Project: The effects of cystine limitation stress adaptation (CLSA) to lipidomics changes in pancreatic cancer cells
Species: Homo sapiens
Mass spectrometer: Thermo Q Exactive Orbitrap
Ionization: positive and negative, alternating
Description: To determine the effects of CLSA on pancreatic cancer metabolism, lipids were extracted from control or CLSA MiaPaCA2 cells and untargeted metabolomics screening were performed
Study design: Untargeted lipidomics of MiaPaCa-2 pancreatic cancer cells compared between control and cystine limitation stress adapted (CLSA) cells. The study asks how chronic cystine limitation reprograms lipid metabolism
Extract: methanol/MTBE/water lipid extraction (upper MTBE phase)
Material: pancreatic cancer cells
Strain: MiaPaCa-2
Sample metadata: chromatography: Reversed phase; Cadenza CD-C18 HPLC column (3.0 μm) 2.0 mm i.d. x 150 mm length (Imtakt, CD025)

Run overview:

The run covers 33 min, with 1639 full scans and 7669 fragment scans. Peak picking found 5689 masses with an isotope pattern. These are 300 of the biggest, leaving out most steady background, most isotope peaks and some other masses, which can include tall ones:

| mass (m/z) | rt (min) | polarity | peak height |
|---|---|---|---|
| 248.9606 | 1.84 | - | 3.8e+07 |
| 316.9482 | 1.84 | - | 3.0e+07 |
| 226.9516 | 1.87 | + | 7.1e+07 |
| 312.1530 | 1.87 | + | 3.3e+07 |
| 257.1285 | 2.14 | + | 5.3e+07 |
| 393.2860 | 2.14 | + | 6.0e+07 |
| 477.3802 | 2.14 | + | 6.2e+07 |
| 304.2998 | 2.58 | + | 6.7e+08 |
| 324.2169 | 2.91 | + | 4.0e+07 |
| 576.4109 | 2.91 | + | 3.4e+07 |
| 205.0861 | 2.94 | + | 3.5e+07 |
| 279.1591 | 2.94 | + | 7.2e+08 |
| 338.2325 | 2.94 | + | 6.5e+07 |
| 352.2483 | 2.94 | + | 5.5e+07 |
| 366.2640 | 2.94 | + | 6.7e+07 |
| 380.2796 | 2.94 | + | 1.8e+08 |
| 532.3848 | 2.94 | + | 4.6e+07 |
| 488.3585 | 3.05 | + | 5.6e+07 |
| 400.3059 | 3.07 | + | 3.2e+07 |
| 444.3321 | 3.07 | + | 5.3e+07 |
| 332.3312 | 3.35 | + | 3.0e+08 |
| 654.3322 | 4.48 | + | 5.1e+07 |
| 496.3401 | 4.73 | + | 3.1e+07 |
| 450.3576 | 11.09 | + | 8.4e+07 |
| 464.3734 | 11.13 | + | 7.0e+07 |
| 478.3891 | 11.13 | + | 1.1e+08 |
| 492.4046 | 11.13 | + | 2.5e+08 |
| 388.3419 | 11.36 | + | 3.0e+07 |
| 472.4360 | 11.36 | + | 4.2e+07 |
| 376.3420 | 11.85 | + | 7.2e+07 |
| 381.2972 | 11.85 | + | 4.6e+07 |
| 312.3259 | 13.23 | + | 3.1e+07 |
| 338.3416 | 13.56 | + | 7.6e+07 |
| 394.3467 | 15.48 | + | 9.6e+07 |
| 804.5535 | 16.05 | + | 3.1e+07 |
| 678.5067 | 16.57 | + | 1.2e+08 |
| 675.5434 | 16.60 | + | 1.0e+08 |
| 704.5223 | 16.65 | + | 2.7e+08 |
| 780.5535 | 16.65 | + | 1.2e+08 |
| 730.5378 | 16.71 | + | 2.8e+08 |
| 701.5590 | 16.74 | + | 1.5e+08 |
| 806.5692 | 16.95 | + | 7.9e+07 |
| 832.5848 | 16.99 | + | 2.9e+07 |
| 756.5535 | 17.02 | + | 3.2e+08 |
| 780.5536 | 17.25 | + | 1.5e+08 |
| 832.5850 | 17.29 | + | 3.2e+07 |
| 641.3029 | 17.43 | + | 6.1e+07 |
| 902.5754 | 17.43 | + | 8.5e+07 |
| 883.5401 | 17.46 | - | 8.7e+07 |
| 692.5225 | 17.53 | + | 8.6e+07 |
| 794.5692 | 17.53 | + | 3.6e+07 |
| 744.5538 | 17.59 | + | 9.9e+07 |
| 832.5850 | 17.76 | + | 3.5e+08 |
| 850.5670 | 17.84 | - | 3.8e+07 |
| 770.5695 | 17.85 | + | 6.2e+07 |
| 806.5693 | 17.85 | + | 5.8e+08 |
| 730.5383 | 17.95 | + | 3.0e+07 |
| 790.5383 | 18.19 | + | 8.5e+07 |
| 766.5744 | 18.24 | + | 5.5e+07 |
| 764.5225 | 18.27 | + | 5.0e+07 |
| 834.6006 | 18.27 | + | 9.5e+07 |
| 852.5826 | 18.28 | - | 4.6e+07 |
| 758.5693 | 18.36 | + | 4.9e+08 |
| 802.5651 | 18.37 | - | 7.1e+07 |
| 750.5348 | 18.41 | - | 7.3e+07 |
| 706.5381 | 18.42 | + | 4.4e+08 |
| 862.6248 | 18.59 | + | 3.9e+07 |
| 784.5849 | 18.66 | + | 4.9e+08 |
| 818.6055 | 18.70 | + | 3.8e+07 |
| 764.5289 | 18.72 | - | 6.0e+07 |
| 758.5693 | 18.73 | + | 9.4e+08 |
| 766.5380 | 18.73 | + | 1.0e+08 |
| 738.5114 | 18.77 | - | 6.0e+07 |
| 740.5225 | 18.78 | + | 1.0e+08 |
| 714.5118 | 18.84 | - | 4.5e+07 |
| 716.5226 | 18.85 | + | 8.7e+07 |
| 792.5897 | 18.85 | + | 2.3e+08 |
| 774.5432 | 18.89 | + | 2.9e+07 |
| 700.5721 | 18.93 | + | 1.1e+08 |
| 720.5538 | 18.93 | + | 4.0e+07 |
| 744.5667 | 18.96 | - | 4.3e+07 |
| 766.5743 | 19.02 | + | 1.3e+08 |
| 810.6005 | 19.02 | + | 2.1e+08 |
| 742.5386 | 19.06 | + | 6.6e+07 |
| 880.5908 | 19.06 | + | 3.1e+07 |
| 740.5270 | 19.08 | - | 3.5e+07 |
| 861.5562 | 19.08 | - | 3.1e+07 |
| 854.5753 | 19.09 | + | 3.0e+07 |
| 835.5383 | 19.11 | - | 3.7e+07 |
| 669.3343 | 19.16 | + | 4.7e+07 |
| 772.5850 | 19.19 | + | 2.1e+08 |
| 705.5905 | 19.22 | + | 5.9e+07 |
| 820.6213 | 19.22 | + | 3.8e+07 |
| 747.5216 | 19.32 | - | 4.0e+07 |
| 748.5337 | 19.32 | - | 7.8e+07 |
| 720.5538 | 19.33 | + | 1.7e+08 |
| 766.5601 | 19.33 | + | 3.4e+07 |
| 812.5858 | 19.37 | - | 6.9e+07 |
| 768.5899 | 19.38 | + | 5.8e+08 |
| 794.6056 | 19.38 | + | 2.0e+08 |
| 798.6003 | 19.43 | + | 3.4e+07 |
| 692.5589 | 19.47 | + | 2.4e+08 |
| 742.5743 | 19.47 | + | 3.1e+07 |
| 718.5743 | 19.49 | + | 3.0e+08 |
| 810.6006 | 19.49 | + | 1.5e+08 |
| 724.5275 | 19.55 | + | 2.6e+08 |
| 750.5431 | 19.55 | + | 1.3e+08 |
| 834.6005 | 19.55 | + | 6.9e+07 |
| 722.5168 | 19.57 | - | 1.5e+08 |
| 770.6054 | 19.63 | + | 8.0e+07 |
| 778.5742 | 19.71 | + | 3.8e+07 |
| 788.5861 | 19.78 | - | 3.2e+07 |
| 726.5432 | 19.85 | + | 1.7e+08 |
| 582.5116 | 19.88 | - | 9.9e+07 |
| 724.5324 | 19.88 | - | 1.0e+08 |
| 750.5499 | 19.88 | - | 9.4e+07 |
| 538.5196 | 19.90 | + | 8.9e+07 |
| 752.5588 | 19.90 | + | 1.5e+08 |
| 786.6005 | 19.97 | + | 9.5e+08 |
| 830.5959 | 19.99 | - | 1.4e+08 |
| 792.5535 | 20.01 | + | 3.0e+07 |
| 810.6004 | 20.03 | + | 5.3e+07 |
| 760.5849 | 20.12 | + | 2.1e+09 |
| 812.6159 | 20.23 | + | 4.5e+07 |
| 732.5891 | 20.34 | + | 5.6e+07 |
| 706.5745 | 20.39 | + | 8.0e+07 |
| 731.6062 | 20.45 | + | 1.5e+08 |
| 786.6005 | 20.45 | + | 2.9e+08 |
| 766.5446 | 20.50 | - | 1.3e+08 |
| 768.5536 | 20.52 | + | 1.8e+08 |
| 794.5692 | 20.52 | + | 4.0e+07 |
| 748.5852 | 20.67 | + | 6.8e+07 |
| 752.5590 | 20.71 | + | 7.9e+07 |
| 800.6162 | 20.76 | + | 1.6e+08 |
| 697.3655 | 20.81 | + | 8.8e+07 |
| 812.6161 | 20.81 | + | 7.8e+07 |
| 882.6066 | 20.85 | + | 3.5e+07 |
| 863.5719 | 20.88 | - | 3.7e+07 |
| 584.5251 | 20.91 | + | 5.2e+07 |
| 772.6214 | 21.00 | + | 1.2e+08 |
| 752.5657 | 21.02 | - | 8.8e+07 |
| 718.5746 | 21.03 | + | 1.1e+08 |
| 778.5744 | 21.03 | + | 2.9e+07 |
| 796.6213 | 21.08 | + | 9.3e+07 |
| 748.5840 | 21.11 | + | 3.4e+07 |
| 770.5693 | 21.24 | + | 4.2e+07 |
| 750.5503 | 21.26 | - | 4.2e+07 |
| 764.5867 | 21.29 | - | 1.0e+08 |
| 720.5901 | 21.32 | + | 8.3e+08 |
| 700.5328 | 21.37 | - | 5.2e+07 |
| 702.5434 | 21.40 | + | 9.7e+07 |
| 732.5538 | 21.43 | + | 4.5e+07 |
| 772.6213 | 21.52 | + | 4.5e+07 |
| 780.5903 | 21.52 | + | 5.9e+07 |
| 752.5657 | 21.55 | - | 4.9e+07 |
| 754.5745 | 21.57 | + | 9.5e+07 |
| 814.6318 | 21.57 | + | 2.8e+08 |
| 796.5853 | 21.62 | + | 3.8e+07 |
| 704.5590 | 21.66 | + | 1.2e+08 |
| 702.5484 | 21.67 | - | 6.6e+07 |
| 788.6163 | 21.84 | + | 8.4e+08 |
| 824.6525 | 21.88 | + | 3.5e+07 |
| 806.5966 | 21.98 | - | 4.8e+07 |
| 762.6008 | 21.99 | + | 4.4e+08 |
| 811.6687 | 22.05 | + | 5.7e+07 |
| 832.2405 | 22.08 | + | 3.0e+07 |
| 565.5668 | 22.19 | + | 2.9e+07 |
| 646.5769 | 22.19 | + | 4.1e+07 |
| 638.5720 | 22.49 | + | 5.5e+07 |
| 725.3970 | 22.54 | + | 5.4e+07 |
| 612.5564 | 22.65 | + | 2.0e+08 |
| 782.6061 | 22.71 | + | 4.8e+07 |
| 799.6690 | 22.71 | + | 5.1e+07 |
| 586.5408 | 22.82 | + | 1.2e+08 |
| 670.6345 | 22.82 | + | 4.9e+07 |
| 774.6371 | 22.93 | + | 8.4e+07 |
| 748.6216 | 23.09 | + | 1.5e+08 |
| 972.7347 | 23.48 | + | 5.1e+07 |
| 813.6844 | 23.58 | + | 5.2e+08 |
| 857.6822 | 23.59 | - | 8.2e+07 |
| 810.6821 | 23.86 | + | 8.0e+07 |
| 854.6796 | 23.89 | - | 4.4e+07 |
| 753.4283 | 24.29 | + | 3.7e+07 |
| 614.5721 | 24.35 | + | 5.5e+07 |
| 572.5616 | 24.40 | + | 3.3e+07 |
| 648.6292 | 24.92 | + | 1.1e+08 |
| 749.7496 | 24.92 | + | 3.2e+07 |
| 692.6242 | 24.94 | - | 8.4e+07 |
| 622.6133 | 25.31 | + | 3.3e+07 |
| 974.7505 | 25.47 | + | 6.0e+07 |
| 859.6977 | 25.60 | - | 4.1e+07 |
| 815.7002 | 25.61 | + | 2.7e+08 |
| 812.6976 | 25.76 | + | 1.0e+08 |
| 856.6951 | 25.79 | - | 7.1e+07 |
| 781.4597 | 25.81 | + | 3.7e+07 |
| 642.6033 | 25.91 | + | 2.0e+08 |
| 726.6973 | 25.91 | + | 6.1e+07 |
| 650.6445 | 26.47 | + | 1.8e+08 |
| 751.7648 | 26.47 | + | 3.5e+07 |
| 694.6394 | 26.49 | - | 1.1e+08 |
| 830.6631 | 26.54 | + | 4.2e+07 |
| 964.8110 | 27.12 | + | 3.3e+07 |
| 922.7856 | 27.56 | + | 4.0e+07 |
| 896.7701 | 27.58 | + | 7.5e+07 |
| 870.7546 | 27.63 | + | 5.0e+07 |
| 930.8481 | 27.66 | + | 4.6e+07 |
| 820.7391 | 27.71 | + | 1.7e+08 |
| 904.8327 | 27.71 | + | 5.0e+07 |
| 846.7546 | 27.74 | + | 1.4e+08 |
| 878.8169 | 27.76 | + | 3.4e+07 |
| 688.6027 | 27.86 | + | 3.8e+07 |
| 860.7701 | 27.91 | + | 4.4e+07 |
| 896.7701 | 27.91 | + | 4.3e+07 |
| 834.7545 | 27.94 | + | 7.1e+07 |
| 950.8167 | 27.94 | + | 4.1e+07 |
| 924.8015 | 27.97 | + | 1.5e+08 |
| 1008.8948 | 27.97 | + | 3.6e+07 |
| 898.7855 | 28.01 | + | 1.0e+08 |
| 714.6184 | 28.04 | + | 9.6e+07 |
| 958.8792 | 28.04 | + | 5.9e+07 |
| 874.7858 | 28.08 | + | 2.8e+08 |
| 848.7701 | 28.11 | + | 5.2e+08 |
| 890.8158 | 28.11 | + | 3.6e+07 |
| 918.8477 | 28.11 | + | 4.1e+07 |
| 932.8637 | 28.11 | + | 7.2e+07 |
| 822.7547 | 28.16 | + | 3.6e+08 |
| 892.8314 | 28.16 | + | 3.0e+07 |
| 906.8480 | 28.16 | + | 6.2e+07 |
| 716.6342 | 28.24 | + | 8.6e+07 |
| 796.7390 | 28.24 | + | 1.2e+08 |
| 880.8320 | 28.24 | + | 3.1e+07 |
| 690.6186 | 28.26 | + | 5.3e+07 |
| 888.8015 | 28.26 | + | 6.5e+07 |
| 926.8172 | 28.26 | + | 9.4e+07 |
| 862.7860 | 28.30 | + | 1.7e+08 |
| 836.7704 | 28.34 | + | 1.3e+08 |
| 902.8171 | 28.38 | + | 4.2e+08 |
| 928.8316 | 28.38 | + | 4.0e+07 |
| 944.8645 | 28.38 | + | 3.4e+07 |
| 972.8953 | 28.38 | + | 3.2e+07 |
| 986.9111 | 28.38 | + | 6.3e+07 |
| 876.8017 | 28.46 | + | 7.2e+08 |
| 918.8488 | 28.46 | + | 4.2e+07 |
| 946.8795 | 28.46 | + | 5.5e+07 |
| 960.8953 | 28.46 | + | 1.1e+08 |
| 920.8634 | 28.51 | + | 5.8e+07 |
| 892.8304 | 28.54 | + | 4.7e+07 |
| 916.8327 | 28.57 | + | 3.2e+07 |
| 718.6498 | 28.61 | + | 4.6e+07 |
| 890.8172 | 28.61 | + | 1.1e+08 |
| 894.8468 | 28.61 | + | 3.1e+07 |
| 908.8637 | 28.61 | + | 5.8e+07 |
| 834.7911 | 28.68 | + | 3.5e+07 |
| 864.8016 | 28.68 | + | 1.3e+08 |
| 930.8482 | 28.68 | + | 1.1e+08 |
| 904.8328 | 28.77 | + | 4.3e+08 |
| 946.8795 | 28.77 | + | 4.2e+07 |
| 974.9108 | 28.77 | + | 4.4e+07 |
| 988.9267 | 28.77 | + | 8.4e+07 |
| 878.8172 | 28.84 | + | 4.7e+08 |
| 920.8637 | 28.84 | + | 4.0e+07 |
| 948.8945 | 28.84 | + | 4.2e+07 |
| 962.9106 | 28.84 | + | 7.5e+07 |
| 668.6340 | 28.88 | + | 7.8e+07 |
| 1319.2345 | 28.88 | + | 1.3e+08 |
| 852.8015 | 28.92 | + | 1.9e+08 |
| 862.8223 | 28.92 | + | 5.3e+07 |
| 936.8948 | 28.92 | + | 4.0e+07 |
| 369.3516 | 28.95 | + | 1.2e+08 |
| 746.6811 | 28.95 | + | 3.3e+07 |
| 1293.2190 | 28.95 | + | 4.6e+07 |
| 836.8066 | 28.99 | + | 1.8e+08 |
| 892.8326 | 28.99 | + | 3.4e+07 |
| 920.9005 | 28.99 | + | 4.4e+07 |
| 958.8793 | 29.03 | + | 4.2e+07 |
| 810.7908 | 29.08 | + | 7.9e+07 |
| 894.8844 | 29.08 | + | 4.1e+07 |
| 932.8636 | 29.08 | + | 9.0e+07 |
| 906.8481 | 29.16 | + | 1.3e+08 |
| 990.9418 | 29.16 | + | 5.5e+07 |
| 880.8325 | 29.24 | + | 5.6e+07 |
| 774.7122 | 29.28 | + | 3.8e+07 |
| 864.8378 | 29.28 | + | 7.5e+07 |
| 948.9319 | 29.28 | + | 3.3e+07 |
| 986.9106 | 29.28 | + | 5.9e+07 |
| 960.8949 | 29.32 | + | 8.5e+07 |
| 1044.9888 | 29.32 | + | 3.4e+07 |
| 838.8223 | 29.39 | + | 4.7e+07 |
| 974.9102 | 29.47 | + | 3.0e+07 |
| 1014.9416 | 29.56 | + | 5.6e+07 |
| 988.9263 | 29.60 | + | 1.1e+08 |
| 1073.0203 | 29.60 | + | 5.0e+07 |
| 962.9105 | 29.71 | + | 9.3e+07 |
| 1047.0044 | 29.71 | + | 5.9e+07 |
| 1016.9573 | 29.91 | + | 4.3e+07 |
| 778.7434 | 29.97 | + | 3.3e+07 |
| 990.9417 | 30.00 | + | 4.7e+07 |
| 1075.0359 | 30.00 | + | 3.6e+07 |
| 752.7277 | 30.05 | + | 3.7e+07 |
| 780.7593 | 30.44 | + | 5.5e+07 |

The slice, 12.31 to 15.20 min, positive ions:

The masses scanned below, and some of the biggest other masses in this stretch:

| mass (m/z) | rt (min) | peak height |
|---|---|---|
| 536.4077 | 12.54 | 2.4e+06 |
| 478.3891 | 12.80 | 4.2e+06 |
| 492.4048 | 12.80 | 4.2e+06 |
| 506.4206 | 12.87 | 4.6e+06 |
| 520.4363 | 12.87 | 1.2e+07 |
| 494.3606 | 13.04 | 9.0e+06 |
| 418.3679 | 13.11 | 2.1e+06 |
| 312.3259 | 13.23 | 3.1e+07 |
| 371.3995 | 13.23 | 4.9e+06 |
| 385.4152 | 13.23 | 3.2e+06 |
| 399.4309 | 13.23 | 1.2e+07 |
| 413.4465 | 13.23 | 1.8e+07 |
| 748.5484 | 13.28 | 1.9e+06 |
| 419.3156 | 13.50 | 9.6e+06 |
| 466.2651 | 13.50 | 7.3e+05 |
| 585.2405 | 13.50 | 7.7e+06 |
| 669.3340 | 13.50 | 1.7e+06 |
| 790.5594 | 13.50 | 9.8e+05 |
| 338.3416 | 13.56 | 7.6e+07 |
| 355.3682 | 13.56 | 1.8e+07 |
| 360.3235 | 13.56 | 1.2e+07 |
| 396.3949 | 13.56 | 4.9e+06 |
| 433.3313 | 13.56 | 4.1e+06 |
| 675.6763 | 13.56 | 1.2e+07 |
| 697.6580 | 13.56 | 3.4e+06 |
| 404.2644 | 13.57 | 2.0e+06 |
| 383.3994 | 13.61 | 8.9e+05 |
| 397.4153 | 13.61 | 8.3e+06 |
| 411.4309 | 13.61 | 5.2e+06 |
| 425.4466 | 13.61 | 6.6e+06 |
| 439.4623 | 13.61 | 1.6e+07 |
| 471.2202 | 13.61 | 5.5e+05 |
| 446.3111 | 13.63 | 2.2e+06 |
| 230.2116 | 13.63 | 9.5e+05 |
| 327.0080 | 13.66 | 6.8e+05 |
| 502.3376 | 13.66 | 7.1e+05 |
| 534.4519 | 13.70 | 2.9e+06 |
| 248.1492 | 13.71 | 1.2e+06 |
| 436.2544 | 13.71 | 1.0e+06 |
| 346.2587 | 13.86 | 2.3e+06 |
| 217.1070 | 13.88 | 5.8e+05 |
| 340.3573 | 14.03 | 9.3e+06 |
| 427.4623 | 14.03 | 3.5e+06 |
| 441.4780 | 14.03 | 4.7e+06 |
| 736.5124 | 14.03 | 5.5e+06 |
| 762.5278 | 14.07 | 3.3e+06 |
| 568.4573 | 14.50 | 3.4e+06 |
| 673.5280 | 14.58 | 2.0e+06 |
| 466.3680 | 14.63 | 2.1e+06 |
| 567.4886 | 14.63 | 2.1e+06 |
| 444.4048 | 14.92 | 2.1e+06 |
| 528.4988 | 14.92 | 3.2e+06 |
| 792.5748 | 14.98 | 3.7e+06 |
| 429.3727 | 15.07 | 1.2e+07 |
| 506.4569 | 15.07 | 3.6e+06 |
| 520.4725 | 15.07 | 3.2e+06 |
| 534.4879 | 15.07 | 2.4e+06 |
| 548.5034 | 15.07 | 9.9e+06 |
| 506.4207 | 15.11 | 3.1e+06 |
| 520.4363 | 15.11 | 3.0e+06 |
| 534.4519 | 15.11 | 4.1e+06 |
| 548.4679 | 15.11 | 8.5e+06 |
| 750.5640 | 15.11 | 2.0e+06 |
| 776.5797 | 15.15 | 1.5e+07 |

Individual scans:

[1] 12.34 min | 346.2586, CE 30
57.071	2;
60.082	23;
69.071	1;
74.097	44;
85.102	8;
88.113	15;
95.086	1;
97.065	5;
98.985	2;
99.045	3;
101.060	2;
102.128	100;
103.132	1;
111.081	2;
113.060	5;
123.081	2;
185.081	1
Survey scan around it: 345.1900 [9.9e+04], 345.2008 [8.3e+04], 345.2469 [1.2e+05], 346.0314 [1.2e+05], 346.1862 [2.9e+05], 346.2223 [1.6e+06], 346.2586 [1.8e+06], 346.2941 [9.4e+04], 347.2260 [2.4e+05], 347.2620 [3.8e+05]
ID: Tentative composition C18H36NO5+. Estimated probability 0.80. The spectrum may be mixed.
Peaks: 60.082: C3H10N+; 74.097: C4H12N+; 85.102: C6H13+; 88.113: C5H14N+; 97.065: C6H9O+; 102.128: C6H16N+; 113.060: C6H9O2+

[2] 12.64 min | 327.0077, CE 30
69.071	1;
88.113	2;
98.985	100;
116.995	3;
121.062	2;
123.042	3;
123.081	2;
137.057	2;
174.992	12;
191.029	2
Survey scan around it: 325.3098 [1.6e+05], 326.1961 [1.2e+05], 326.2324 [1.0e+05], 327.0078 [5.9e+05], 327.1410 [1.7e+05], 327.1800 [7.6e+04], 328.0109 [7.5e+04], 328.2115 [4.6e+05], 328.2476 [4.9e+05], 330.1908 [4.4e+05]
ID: Tentative composition C9H19Cl3O4P+.

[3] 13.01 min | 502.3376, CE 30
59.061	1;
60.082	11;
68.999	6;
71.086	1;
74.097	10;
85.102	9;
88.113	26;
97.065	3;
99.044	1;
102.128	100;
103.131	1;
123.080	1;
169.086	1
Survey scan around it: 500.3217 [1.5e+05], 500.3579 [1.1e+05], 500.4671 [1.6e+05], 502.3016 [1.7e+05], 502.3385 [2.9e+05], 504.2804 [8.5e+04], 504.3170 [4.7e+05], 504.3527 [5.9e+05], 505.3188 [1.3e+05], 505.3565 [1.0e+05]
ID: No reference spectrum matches. Candidate ion formulas, none certain: C26H48NO8+ 0.80. Assuming C26H48NO8+: assigned ions: 102.128 C6H16N+, 88.113 C5H14N+, 85.102 C6H13+, 74.097 C4H12N+, 60.082 C3H10N+.

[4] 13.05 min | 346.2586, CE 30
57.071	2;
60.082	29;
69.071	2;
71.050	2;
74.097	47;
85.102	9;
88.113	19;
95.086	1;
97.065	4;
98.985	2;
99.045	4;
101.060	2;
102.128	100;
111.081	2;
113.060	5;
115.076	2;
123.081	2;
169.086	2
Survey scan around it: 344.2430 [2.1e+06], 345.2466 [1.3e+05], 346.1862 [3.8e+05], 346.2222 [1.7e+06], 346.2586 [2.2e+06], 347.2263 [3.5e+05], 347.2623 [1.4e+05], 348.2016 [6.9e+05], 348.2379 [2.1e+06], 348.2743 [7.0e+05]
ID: Tentative composition C18H36NO5+. Estimated probability 0.80.
Peaks: 60.082: C3H10N+; 74.097: C4H12N+; 85.102: C6H13+; 88.113: C5H14N+; 97.065: C6H9O+; 102.128: C6H16N+; 113.060: C6H9O2+

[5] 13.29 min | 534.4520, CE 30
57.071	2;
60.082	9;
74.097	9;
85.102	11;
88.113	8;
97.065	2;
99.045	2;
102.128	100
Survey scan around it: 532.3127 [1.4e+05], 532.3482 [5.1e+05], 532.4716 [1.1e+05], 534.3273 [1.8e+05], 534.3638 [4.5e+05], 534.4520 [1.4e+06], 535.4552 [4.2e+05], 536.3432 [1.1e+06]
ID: Level 4: C33H60NO4+.
Peaks: 60.082: C3H10N+; 74.097: C4H12N+; 85.102: C6H13+; 88.113: C5H14N+; 102.128: C6H16N+

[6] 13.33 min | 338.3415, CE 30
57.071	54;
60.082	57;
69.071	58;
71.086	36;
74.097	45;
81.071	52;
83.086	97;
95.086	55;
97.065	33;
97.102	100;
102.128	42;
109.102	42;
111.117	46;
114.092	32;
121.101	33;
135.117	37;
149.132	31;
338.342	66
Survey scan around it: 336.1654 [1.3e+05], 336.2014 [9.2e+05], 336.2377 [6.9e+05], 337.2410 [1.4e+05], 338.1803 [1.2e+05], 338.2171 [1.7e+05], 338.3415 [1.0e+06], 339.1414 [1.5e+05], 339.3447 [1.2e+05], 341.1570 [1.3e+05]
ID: C22H43NO, seen as [M+H]+: FA 22:1 amide. (fatty acid amide).
Peaks: 57.071: C4H9+; 69.071: C5H9+; 71.086: C5H11+; 81.071: C6H9+; 83.086: C6H11+; 95.086: C7H11+; 97.065: C6H9O+; 97.102: C7H13+; 109.102: C8H13+; 111.117: C8H15+; 114.092: C6H12NO+; 121.101: C9H13+; 135.117: C10H15+; 149.132: C11H17+; 338.342: precursor

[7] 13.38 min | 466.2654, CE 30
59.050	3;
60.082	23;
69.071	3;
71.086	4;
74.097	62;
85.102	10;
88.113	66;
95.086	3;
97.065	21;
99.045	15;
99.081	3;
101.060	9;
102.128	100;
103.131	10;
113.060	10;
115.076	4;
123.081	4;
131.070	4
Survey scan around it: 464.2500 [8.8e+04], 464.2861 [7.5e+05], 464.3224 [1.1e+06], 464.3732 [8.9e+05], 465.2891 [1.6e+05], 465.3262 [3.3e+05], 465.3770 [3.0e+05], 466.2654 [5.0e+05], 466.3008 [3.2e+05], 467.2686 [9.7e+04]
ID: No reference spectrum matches. Candidate ion formulas, none certain: C21H40NO10+ 0.87. Assuming C21H40NO10+: assigned ions: 131.070 C6H11O3+, 123.081 C8H11O+, 115.076 C6H11O2+, 113.060 C6H9O2+, 101.060 C5H9O2+, 99.045 C5H7O2+, 97.065 C6H9O+, 85.102 C6H13+.

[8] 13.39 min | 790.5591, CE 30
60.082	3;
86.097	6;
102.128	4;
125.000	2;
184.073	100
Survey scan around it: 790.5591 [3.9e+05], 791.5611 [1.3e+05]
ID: C42H81NO10P+; most likely C42H80NO10P as [M+H]+. No structure assigned. Estimated probability 0.93. Likely class: Glycerophospholipids.
Peaks: 86.097: C5H12N+; 102.128: C6H16N+; 184.073: C5H15NO4P+

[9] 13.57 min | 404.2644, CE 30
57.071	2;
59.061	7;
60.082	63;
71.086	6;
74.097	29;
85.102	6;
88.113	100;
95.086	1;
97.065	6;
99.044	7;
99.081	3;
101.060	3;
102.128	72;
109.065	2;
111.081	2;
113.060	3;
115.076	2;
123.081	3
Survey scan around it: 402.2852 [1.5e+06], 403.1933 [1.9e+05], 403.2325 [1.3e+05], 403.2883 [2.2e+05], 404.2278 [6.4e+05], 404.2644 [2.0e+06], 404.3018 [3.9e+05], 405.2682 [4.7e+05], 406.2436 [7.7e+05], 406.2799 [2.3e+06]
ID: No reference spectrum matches. Candidate ion formulas, none certain: C20H38NO7+ 0.89. Assuming C20H38NO7+: assigned ions: 99.044 C5H7O2+, 97.065 C6H9O+, 85.102 C6H13+, 71.086 C5H11+.

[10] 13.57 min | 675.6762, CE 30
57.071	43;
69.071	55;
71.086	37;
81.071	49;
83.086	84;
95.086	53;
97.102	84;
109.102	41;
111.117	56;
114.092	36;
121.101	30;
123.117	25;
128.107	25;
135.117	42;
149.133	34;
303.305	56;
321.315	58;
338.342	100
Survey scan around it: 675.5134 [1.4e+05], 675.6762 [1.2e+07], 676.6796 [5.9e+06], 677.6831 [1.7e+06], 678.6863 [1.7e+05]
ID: This mass peaks at the same time as that of scan 6, and the two masses fit one molecule, C22H43NO, as [M+H]+ there and [2M+H]+ here. That would make the ion C44H87N2O2+.
Peaks: 57.071: C4H9+; 69.071: C5H9+; 71.086: C5H11+; 81.071: C6H9+; 83.086: C6H11+; 95.086: C7H11+; 97.102: C7H13+; 109.102: C8H13+; 111.117: C8H15+; 114.092: C6H12NO+; 121.101: C9H13+; 123.117: C9H15+; 128.107: C7H14NO+; 135.117: C10H15+; 149.133: C11H17+; 303.305: C22H39+; 321.315: C22H41O+; 338.342: C22H44NO+

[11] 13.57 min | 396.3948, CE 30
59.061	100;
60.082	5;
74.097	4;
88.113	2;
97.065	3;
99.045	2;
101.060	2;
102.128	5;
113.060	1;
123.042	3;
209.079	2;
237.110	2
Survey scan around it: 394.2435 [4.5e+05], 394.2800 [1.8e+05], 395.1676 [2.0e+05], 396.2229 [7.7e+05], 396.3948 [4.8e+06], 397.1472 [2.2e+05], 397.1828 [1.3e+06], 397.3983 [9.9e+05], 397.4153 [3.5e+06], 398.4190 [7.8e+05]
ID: Tentative composition C24H50N3O+. This ion alone may not settle the call. Estimated probability 0.90.
Peaks: 59.061: C2H7N2+; 60.082: C3H10N+; 74.097: C4H12N+; 102.128: C6H16N+

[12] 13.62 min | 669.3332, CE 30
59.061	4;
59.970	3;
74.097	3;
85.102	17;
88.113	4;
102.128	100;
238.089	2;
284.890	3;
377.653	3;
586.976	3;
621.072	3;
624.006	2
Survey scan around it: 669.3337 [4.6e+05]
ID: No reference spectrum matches. No formula scored well. Small ions: 102.128 C6H16N+, 85.102 C6H13+.

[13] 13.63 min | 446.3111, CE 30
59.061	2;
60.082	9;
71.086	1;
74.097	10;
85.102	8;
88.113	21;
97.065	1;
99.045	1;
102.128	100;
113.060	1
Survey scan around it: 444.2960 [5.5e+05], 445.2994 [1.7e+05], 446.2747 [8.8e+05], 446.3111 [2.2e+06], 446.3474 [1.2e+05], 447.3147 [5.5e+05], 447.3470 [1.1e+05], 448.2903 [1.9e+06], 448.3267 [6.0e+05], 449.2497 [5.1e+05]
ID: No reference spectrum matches. Candidate ion formulas, none certain: C23H44NO7+ 0.89. Assuming C23H44NO7+: assigned product ions: 102.128 C6H16N+, 88.113 C5H14N+, 85.102 C6H13+, 74.097 C4H12N+, 60.082 C3H10N+.

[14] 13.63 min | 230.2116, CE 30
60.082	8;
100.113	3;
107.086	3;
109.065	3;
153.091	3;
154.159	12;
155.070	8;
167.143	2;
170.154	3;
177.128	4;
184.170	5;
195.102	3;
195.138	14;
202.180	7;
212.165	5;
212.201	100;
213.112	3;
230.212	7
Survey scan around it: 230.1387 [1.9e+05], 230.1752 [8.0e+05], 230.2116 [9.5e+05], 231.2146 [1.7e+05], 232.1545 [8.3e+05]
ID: The ion is C13H28NO2+. Estimated probability 0.95.
Peaks: 60.082: C3H10N+; 154.159: C10H20N+; 184.170: C11H22NO+; 202.180: C11H24NO2+; 212.201: C13H26NO+; 230.212: precursor

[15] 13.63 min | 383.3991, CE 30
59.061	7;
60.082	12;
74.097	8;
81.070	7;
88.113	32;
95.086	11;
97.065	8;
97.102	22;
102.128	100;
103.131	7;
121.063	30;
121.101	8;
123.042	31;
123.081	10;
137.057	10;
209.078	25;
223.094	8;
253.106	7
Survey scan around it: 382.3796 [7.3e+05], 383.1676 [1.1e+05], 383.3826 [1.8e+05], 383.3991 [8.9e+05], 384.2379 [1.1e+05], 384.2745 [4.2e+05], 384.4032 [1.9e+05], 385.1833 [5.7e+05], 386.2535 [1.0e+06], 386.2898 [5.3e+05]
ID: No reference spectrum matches. No formula scored well. Small ions: 123.081 C8H11O+, 121.101 C9H13+, 102.128 C6H16N+, 97.102 C7H13+, 97.065 C6H9O+, 95.086 C7H11+, 88.113 C5H14N+, 81.070 C6H9+, 74.097 C4H12N+, 60.082 C3H10N+, 59.061 C2H7N2+.

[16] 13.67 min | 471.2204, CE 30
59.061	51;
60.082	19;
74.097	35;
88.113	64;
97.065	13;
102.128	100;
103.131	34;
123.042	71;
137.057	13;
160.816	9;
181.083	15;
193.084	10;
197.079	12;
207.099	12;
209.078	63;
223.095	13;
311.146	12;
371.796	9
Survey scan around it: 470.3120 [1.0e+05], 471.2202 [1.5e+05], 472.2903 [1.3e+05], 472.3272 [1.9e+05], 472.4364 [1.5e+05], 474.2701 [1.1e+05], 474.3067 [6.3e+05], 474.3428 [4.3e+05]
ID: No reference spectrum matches. No formula scored well. Small ions: 102.128 C6H16N+, 97.065 C6H9O+, 88.113 C5H14N+, 74.097 C4H12N+, 60.082 C3H10N+, 59.061 C2H7N2+.

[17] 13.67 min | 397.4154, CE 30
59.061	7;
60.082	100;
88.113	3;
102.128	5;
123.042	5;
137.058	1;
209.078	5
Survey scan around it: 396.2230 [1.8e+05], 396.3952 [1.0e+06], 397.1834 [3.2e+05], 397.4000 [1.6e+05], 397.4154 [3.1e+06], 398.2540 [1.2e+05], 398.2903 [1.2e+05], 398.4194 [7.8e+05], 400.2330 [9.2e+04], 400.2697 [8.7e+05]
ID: Tentative composition C25H53N2O+. Estimated probability 0.51.
Peaks: 59.061: C2H7N2+; 60.082: C3H10N+; 102.128: C6H16N+

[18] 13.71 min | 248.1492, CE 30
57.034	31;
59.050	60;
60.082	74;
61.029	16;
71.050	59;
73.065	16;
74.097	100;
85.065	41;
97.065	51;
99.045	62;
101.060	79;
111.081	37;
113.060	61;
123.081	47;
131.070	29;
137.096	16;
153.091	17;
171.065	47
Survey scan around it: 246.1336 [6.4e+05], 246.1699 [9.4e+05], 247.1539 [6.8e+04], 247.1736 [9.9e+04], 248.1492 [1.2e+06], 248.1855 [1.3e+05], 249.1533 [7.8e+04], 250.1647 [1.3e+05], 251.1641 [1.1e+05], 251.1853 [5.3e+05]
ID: Tentative composition C11H22NO5+. Estimated probability 0.87.
Peaks: 57.034: C3H5O+; 59.050: C3H7O+; 61.029: C2H5O2+; 71.050: C4H7O+; 73.065: C4H9O+; 85.065: C5H9O+; 97.065: C6H9O+; 99.045: C5H7O2+; 101.060: C5H9O2+; 111.081: C7H11O+; 113.060: C6H9O2+; 123.081: C8H11O+; 131.070: C6H11O3+; 137.096: C9H13O+; 153.091: C9H13O2+; 171.065: C8H11O4+

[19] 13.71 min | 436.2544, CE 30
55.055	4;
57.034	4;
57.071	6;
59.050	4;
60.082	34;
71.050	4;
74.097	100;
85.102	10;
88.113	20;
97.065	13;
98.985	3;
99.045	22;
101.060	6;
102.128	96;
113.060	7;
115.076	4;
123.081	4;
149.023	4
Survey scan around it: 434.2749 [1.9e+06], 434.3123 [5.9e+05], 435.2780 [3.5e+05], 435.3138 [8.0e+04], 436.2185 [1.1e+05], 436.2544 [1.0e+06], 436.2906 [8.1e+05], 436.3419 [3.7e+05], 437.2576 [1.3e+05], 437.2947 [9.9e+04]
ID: Tentative composition C20H38NO9+. The call may need more than this one scan. Estimated probability 0.61. The spectrum may be mixed.
Peaks: 57.034: C3H5O+; 57.071: C4H9+; 59.050: C3H7O+; 71.050: C4H7O+; 85.102: C6H13+; 97.065: C6H9O+; 99.045: C5H7O2+; 101.060: C5H9O2+; 113.060: C6H9O2+; 115.076: C6H11O2+; 123.081: C8H11O+; 149.023: C8H5O3+

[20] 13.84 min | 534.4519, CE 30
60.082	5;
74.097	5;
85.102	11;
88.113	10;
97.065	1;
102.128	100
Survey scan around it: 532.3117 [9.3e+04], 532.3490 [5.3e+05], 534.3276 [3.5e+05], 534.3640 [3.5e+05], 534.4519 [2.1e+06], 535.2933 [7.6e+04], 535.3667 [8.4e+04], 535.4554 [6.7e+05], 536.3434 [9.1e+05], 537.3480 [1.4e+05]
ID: Formula only (level 4): ion C33H60NO4+; adduct uncertain.
Peaks: 60.082: C3H10N+; 74.097: C4H12N+; 85.102: C6H13+; 88.113: C5H14N+; 102.128: C6H16N+

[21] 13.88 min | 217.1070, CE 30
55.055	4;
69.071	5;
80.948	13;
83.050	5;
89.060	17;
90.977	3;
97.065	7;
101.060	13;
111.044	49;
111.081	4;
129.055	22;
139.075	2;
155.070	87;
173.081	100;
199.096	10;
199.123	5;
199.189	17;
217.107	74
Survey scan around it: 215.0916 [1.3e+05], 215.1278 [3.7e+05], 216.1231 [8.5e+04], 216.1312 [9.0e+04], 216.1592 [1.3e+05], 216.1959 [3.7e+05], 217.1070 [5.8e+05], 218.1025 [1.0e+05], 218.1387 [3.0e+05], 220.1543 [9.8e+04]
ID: [M+H]+ of C10H16O5; a weak lead is Lactone G (AA-DEG), O=C1CCCCC(=O)OCCOCCO1 or something close to it. Estimated probability 0.60.
Peaks: 55.055: C4H7+; 69.071: C5H9+; 83.050: C5H7O+; 89.060: C4H9O2+; 97.065: C6H9O+; 101.060: C5H9O2+; 111.044: C6H7O2+; 129.055: C6H9O3+; 155.070: C8H11O3+; 173.081: C8H13O4+; 199.096: C10H15O4+; 217.107: precursor
Chance of each structure for C10H16O5 [M+H]+: 0.30 Lactone G (AA-DEG), O=C1CCCCC(=O)OCCOCCO1; 0.70 not listed

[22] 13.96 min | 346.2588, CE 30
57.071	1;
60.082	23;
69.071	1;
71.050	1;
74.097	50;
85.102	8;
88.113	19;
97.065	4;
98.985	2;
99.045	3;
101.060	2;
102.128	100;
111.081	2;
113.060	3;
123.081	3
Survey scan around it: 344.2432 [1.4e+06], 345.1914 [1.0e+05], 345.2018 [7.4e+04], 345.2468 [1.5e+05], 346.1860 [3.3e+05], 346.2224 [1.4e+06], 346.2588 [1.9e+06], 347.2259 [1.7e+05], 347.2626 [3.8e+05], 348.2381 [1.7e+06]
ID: Tentative composition C18H36NO5+. Estimated probability 0.80.
Peaks: 60.082: C3H10N+; 74.097: C4H12N+; 85.102: C6H13+; 88.113: C5H14N+; 102.128: C6H16N+

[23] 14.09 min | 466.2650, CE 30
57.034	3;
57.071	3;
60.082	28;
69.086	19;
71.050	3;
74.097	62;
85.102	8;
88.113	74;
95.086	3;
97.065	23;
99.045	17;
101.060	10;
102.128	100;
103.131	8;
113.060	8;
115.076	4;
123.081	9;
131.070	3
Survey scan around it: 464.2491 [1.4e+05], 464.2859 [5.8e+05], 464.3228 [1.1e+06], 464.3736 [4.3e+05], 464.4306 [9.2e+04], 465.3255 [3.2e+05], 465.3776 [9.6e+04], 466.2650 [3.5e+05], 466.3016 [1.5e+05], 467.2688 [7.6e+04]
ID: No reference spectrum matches. Candidate ion formulas, none certain: C21H40NO10+ 0.84. Assuming C21H40NO10+: fragments: 123.081 C8H11O+, 113.060 C6H9O2+, 101.060 C5H9O2+, 99.045 C5H7O2+, 97.065 C6H9O+, 85.102 C6H13+.

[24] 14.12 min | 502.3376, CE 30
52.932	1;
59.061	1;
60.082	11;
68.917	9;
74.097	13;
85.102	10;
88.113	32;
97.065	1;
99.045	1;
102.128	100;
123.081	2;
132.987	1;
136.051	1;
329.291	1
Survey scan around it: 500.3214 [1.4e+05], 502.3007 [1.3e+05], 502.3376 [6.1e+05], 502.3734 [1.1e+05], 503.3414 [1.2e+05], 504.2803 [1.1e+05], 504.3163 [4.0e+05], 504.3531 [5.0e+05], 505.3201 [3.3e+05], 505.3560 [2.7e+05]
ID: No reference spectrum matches. Candidate ion formulas, none certain: C26H48NO8+ 0.85. Assuming C26H48NO8+: assigned product ions: 102.128 C6H16N+, 88.113 C5H14N+, 85.102 C6H13+, 74.097 C4H12N+, 60.082 C3H10N+.

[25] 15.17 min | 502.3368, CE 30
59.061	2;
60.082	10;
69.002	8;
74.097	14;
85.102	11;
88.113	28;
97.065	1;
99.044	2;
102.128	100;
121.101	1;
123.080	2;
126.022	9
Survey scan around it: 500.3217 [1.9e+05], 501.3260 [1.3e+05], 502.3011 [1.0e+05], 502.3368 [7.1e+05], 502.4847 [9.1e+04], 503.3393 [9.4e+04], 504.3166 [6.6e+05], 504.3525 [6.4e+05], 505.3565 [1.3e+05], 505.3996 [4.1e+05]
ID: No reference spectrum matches. No formula scored well. Small ions: 102.128 C6H16N+, 88.113 C5H14N+, 85.102 C6H13+, 74.097 C4H12N+, 60.082 C3H10N+.

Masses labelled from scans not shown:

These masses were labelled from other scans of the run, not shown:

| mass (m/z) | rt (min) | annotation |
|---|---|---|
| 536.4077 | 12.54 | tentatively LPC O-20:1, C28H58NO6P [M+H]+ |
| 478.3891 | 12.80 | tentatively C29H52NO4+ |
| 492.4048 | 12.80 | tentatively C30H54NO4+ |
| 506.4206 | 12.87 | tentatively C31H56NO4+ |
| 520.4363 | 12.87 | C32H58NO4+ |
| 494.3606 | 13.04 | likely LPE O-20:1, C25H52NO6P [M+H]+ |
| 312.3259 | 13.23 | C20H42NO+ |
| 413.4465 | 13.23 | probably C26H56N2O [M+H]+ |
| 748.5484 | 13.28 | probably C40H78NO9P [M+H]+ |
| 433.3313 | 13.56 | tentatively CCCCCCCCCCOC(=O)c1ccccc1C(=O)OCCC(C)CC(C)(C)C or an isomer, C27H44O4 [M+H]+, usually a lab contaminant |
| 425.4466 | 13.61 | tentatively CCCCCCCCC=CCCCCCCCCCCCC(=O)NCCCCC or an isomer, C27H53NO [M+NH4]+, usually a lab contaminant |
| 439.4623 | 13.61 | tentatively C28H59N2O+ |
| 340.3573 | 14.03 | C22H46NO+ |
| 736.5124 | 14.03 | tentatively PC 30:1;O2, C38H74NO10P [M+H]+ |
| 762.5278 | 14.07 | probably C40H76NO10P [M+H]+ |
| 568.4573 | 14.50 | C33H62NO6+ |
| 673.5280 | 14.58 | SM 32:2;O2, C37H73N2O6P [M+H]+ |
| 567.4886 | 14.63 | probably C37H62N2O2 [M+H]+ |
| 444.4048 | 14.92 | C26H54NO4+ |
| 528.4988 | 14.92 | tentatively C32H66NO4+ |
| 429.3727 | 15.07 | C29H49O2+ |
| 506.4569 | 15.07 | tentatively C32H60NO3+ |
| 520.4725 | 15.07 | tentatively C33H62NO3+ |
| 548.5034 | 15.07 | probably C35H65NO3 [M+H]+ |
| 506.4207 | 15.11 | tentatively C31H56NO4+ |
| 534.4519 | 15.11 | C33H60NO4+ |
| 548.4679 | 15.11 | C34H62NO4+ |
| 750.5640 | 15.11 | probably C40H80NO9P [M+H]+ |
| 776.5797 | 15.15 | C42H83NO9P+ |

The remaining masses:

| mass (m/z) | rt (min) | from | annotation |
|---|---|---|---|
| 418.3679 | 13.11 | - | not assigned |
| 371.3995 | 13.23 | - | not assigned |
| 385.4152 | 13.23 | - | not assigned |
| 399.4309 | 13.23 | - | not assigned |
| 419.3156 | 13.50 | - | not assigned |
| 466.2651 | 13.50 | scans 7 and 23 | not assigned |
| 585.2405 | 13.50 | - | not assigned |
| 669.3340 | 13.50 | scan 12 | not assigned |
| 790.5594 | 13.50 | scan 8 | probably C42H80NO10P [M+H]+ |
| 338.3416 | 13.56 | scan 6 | putatively FA 22:1 amide, C22H43NO [M+H]+, usually a lab contaminant |
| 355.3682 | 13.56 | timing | probably [M+NH4]+ of the molecule that gives 338.3416 (putatively FA 22:1 amide), usually a lab contaminant |
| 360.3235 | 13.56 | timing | probably [M+Na]+ of the molecule that gives 338.3416 (putatively FA 22:1 amide), usually a lab contaminant |
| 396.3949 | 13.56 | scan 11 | tentatively C24H50N3O+ |
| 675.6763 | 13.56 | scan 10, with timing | probably [2M+H]+ of the molecule that gives 338.3416 (putatively FA 22:1 amide), usually a lab contaminant |
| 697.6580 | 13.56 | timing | probably [2M+Na]+ of the molecule that gives 338.3416 (putatively FA 22:1 amide), usually a lab contaminant |
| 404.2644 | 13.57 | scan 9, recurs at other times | not assigned (perhaps background, or a peak's tail) |
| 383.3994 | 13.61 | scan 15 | not assigned |
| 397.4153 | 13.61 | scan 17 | tentatively C25H53N2O+ |
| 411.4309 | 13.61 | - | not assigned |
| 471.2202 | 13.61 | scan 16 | not assigned |
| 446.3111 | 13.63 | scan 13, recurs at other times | not assigned (perhaps background, or a peak's tail) |
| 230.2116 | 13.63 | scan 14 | C13H28NO2+ |
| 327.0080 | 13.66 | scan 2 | tentatively C9H19Cl3O4P+ |
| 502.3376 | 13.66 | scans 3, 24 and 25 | not assigned |
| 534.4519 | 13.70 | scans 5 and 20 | C33H60NO4+ |
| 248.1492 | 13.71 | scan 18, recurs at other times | tentatively C11H22NO5+ (perhaps background, or a peak's tail) |
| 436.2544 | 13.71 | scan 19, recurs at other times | tentatively C20H38NO9+ (the spectrum may be mixed) (perhaps background, or a peak's tail) |
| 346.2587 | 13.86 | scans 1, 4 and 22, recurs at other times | tentatively C18H36NO5+ (the spectrum may be mixed) (perhaps background, or a peak's tail) |
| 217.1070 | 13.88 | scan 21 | tentatively Lactone G (AA-DEG) or an isomer, C10H16O5 [M+H]+, usually a lab contaminant |
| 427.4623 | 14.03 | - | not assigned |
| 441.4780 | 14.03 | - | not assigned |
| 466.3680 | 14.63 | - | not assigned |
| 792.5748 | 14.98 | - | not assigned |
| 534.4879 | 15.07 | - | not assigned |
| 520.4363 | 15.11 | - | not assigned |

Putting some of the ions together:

- At 13.56 min, 5 masses probably come from one molecule, putatively FA 22:1 amide (C22H43NO), usually a lab contaminant: 338.3416 [M+H]+, 360.3235 [M+Na]+, 355.3682 [M+NH4]+, 675.6763 [2M+H]+ and 697.6580 [2M+Na]+.